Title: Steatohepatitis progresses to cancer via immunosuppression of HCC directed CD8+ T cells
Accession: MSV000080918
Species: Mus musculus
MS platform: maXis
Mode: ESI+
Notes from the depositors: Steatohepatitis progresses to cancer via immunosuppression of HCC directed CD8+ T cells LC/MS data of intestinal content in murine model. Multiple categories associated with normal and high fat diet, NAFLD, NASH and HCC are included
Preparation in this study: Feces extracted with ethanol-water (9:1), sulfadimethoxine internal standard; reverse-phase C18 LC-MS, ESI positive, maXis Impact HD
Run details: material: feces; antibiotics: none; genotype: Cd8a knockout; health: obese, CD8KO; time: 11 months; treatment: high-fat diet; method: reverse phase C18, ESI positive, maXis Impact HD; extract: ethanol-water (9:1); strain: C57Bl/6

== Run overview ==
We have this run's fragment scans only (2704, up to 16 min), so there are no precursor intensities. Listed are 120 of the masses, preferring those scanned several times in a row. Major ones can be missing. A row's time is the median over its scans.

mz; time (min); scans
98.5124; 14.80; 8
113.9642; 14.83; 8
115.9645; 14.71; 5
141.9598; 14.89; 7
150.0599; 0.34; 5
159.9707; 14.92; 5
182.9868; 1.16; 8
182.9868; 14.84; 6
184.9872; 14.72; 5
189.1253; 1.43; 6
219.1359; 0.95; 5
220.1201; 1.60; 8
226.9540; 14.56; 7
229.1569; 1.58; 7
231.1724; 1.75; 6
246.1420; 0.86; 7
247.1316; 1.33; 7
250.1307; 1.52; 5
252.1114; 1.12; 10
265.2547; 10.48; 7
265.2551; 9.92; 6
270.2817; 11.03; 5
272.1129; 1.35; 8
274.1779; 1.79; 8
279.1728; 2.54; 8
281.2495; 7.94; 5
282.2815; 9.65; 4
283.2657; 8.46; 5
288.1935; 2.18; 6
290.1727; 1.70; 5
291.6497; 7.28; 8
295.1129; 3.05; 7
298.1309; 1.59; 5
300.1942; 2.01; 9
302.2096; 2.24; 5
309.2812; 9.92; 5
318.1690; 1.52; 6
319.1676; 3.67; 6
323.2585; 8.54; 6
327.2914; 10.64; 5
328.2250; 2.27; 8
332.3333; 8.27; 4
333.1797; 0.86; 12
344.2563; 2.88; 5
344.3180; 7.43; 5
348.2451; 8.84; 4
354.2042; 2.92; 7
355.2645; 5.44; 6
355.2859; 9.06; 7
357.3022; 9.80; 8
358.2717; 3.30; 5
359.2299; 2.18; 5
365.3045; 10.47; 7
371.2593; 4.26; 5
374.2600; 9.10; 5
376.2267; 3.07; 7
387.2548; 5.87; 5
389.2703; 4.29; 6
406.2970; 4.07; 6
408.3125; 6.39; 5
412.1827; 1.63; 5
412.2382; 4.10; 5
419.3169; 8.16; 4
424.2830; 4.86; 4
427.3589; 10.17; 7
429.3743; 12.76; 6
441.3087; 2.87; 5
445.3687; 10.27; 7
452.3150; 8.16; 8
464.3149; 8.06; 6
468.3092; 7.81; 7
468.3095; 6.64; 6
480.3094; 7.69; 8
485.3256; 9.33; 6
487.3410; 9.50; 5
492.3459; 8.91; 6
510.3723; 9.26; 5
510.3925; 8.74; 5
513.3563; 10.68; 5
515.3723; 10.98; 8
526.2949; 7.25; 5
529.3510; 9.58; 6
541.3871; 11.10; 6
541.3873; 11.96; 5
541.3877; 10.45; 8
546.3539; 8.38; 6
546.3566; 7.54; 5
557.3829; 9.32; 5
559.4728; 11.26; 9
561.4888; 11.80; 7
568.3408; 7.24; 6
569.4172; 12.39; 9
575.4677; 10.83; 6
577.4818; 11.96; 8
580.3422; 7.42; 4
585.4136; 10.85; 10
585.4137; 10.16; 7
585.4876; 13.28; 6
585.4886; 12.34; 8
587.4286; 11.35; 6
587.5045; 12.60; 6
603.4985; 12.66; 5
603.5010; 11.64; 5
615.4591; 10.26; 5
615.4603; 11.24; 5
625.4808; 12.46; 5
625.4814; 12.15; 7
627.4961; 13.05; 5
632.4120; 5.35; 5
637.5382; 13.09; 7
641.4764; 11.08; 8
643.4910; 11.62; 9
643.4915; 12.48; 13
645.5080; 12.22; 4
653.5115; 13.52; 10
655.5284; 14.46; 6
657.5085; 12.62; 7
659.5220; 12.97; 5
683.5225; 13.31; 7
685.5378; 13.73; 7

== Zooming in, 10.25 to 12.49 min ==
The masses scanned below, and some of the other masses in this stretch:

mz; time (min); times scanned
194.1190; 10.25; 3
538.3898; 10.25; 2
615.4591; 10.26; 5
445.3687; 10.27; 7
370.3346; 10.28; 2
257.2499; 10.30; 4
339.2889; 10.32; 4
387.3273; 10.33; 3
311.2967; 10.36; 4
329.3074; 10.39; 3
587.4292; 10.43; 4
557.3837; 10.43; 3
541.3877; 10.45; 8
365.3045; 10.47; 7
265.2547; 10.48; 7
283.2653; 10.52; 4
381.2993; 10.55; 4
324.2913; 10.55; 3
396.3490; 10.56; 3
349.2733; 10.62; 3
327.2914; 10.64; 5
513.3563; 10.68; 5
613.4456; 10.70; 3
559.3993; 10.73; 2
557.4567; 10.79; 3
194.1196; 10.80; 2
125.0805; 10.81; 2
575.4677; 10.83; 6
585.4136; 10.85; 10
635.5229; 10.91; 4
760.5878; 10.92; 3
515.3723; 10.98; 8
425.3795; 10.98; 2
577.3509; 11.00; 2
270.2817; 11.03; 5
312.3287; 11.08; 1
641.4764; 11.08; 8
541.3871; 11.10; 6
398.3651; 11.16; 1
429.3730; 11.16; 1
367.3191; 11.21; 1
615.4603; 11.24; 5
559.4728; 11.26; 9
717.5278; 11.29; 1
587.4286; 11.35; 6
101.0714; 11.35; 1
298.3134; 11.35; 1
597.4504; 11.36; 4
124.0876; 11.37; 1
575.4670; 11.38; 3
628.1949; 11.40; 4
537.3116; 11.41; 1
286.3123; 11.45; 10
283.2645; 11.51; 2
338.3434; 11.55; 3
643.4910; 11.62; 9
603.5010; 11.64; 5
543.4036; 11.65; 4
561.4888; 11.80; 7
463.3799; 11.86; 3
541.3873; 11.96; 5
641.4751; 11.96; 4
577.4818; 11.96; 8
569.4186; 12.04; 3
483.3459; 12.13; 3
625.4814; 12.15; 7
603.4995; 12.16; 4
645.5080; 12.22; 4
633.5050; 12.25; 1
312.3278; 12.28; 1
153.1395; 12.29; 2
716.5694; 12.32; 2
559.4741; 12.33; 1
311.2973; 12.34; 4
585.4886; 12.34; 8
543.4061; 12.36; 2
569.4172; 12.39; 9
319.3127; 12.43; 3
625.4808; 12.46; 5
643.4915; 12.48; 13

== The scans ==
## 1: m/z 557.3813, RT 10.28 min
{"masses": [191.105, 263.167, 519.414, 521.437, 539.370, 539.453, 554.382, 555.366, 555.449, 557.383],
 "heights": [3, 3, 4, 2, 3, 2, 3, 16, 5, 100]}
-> Mass differences fit H2O to 539.370. No confident formula. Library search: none.

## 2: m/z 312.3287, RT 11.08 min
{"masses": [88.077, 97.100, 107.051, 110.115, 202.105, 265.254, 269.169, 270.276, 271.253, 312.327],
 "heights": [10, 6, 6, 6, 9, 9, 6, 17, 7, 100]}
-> Tentative composition C20H42NO+. A better scan would help confirm this.

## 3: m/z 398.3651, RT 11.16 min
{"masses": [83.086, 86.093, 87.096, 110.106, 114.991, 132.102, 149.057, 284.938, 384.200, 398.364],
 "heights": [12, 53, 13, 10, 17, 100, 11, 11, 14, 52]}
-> [M+H]+ of C24H47NO3; a weak lead is 4-methyl-2-(octadecanoylamino)pentanoic acid, CCCCCCCCCCCCCCCCCC(=O)NC(CC(C)C)C(=O)O or something close to it.

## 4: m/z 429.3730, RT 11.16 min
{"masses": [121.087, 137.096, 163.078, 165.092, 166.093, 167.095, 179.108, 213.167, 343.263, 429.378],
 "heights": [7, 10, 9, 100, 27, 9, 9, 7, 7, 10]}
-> Tentative composition C29H49O2+. (p = 0.83).
Peak assignments:
- 429.378: C29H49O2+ (precursor)
- 343.263: C23H35O2+
- 179.108: C11H15O2+
- 165.092: C10H13O2+
- 163.078: C10H11O2+
- 137.096: C9H13O+

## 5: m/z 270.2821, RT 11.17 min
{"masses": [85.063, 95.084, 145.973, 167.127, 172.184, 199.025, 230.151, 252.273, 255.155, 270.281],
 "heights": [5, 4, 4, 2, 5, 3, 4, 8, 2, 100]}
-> Tentative composition C17H36NO+. A better scan would help confirm this.

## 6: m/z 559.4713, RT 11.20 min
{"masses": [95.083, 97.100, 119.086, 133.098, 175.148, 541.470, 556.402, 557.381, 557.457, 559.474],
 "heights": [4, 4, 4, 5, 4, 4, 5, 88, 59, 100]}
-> Tentative composition C36H63O4+. A better scan would help confirm this.

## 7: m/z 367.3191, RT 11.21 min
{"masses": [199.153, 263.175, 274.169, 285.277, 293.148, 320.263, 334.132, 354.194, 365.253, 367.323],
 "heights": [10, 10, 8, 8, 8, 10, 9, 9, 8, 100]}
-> Tentative composition C21H44NaO3+. A better scan would help confirm this.

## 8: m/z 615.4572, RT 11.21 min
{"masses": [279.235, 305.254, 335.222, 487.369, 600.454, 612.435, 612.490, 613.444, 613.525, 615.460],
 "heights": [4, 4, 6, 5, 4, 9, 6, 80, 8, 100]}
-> Tentative composition C36H64NaO6+. A better scan would help confirm this.

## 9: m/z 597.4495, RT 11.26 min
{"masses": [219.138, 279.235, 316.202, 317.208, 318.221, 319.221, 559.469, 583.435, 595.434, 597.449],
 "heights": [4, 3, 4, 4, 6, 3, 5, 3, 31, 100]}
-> Tentative composition C38H61O5+. A better scan would help confirm this.

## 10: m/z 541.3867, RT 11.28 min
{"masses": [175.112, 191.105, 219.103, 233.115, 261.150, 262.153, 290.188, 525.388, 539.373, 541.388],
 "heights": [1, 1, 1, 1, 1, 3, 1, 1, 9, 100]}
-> Tentative composition C34H53O5+. A better scan would help confirm this.

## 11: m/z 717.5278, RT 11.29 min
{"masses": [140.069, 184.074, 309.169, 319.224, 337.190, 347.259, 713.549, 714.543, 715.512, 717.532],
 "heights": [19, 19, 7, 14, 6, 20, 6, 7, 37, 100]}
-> No confident formula. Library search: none.

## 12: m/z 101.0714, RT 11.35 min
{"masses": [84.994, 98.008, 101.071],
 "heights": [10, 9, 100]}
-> Tentative composition C4H9N2O+.

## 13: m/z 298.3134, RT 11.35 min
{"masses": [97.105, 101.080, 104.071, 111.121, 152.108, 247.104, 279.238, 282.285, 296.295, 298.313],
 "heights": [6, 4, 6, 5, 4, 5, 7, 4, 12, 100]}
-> Tentative composition C19H40NO+. A better scan would help confirm this.

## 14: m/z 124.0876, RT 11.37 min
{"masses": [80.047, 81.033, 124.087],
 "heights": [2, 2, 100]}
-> Tentative composition C6H10N3+. A better scan would help confirm this. (p = 0.74).
Possible structures for C6H9N3 [M+H]+ (probability):
- 2-amino-4,6-dimethylpyrimidine, Cc1cc(C)nc(N)n1 0.22
- benzene-1,2,4-triamine, Nc1ccc(N)c(N)c1 0.14
- 2,5-dimethylpyrimidin-4-amine, Cc1ncc(C)c(N)n1 0.12
- other 0.52

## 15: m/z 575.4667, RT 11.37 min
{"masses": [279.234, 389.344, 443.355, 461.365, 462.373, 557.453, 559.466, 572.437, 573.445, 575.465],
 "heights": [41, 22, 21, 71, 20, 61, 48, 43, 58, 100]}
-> Tentative composition C36H63O5+. A better scan would help confirm this.

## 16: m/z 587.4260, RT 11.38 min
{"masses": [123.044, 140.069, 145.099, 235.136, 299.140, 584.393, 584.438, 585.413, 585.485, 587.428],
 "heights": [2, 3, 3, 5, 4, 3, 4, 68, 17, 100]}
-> Tentative composition C34H60NaO6+. A better scan would help confirm this.

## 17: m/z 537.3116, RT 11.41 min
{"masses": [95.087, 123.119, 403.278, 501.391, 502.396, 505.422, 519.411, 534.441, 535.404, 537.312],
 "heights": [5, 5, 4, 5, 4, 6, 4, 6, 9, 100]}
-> By mass alone: 123.119 C9H15+, 95.087 C7H11+. No confident formula. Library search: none.

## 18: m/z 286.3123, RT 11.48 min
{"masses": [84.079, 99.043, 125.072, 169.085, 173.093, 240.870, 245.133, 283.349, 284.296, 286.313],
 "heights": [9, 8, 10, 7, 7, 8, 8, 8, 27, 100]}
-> Tentative composition C18H40NO+. A better scan would help confirm this.

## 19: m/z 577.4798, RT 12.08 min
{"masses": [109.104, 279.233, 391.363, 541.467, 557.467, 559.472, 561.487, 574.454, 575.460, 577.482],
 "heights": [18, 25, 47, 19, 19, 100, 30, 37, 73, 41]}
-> Tentative composition C36H65O5+. A better scan would help confirm this.

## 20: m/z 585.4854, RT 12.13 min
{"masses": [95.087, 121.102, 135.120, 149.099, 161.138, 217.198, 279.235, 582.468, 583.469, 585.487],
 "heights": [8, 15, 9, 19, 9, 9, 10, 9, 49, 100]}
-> Tentative composition C38H65O4+. A better scan would help confirm this.

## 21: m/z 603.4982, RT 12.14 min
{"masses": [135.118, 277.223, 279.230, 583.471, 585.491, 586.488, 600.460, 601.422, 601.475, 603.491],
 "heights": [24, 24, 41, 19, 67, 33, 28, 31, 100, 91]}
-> Mass differences fit H2O to 585.491. By mass alone: 135.118 C10H15+. No confident formula. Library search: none.

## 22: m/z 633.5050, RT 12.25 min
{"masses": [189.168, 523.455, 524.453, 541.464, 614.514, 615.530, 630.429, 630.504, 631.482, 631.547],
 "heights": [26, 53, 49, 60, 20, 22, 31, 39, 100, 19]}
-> Tentative composition C39H69O6+. A better scan would help confirm this. Some main peaks are unassigned, so the spectrum may be mixed.

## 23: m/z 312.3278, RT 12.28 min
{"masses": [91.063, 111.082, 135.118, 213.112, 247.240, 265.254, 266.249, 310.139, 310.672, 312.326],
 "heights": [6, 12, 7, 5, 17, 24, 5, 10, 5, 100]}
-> Tentative composition C20H42NO+. A better scan would help confirm this.

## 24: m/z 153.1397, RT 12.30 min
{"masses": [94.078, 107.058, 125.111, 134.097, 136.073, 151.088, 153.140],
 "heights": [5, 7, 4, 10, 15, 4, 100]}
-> Tentative composition C9H17N2+. A better scan would help confirm this.

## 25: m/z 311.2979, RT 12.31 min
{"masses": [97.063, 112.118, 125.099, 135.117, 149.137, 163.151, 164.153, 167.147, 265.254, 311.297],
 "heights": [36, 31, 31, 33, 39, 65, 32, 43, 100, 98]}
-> Ion formula C20H39O2+; adduct and structure open. A better scan would help confirm this. Some main peaks are unassigned, so the spectrum may be mixed.

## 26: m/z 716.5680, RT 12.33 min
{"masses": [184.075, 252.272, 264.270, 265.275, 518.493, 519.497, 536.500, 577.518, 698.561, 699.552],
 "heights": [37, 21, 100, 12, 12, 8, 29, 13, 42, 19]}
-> Mass differences fit H2O to 698.561. No confident formula. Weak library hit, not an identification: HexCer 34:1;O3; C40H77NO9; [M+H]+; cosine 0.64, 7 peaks. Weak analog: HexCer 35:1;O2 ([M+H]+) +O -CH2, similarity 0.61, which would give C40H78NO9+.

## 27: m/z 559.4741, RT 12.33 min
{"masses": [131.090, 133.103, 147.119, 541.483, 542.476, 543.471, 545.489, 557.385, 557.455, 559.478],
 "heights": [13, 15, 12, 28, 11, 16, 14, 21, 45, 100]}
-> Tentative composition C36H63O4+.

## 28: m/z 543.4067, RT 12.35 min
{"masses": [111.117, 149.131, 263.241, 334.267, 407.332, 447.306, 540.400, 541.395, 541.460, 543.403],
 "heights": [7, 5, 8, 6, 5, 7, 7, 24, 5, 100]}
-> By mass alone: 111.117 C8H15+. No confident formula. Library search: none.

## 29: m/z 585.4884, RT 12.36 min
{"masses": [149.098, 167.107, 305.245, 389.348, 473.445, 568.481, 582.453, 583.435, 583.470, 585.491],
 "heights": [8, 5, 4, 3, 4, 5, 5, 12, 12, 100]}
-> Ion formula C38H65O4+; adduct and structure open. A better scan would help confirm this.

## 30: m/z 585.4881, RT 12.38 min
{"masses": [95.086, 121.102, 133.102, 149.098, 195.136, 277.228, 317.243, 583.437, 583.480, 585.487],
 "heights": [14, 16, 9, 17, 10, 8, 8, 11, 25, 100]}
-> Tentative composition C38H65O4+.

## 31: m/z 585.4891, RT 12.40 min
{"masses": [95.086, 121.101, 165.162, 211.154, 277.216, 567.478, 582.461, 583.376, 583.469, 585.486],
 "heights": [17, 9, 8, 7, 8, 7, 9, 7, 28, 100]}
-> Tentative composition C38H65O4+. A better scan would help confirm this.

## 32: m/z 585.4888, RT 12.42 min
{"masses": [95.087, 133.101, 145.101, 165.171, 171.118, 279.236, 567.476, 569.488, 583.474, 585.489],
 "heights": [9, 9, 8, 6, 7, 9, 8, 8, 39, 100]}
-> Tentative composition C38H65O4+.

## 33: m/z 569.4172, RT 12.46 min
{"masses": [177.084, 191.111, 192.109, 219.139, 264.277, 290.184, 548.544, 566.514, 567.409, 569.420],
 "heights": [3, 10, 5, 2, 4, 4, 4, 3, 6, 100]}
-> No confident formula. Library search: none.

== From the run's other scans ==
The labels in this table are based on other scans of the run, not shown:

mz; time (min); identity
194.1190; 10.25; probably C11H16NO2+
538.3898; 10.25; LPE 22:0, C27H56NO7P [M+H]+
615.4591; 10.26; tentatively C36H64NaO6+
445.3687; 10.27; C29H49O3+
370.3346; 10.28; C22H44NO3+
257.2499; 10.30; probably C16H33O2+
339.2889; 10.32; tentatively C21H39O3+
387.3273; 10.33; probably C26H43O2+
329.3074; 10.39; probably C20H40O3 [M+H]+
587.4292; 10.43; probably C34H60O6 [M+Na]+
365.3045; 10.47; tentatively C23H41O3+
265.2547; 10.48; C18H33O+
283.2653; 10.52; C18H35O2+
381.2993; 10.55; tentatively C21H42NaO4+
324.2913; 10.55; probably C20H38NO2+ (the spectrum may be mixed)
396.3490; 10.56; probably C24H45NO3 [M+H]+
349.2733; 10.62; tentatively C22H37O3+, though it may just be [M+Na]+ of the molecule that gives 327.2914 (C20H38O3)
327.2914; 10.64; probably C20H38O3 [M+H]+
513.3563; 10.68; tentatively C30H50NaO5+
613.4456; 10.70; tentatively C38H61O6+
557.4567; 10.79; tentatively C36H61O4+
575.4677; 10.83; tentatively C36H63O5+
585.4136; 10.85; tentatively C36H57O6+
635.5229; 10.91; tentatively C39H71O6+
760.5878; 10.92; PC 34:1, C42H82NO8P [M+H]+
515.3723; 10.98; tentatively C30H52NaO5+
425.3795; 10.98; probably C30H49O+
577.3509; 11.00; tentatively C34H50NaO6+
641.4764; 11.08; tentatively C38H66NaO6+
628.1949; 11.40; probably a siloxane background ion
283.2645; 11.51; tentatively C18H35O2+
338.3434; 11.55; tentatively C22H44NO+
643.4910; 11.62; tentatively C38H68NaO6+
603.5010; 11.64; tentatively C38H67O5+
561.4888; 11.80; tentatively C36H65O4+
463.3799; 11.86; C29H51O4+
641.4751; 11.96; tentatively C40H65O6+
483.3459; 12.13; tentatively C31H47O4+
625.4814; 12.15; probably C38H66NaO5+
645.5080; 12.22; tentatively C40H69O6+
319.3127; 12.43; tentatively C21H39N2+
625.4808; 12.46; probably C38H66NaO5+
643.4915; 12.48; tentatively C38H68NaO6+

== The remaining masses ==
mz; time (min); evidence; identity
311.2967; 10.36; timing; probably [M+H-H2O]+ of the molecule that gives 329.3074 (C20H40O3)
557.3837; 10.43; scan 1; unlabelled
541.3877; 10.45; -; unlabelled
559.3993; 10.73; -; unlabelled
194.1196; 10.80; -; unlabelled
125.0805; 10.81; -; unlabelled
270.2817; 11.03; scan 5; tentatively C17H36NO+
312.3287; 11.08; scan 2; tentatively C20H42NO+
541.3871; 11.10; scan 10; tentatively C34H53O5+
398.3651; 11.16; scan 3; tentatively 4-methyl-2-(octadecanoylamino)pentanoic acid or an isomer, C24H47NO3 [M+H]+
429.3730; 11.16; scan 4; tentatively C29H49O2+
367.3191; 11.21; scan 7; tentatively C21H44NaO3+
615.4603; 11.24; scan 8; tentatively C36H64NaO6+
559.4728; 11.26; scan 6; tentatively C36H63O4+
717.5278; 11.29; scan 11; unlabelled
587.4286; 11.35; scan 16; tentatively C34H60NaO6+
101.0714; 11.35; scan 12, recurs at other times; tentatively C4H9N2O+ (perhaps background, or a peak's tail)
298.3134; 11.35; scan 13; tentatively C19H40NO+
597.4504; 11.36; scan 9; tentatively C38H61O5+
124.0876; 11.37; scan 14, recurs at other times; tentatively C6H10N3+ (perhaps background, or a peak's tail)
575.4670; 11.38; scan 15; tentatively C36H63O5+
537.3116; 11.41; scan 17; unlabelled
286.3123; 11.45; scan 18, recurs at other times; tentatively C18H40NO+ (perhaps background, or a peak's tail)
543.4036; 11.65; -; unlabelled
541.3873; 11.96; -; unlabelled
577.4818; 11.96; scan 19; tentatively C36H65O5+
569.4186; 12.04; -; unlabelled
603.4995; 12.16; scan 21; unlabelled
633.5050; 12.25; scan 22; tentatively C39H69O6+ (the spectrum may be mixed)
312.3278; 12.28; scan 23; tentatively C20H42NO+
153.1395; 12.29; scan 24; tentatively C9H17N2+
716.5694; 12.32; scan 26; unlabelled
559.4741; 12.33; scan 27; tentatively C36H63O4+
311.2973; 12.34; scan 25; probably C20H39O2+ (the spectrum may be mixed)
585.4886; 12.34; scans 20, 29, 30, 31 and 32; tentatively C38H65O4+
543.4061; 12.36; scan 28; unlabelled
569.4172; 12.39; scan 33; unlabelled

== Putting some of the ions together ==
- At 10.39 min, 2 masses probably come from one molecule, C20H40O3: 329.3074 [M+H]+ and 311.2967 [M+H-H2O]+.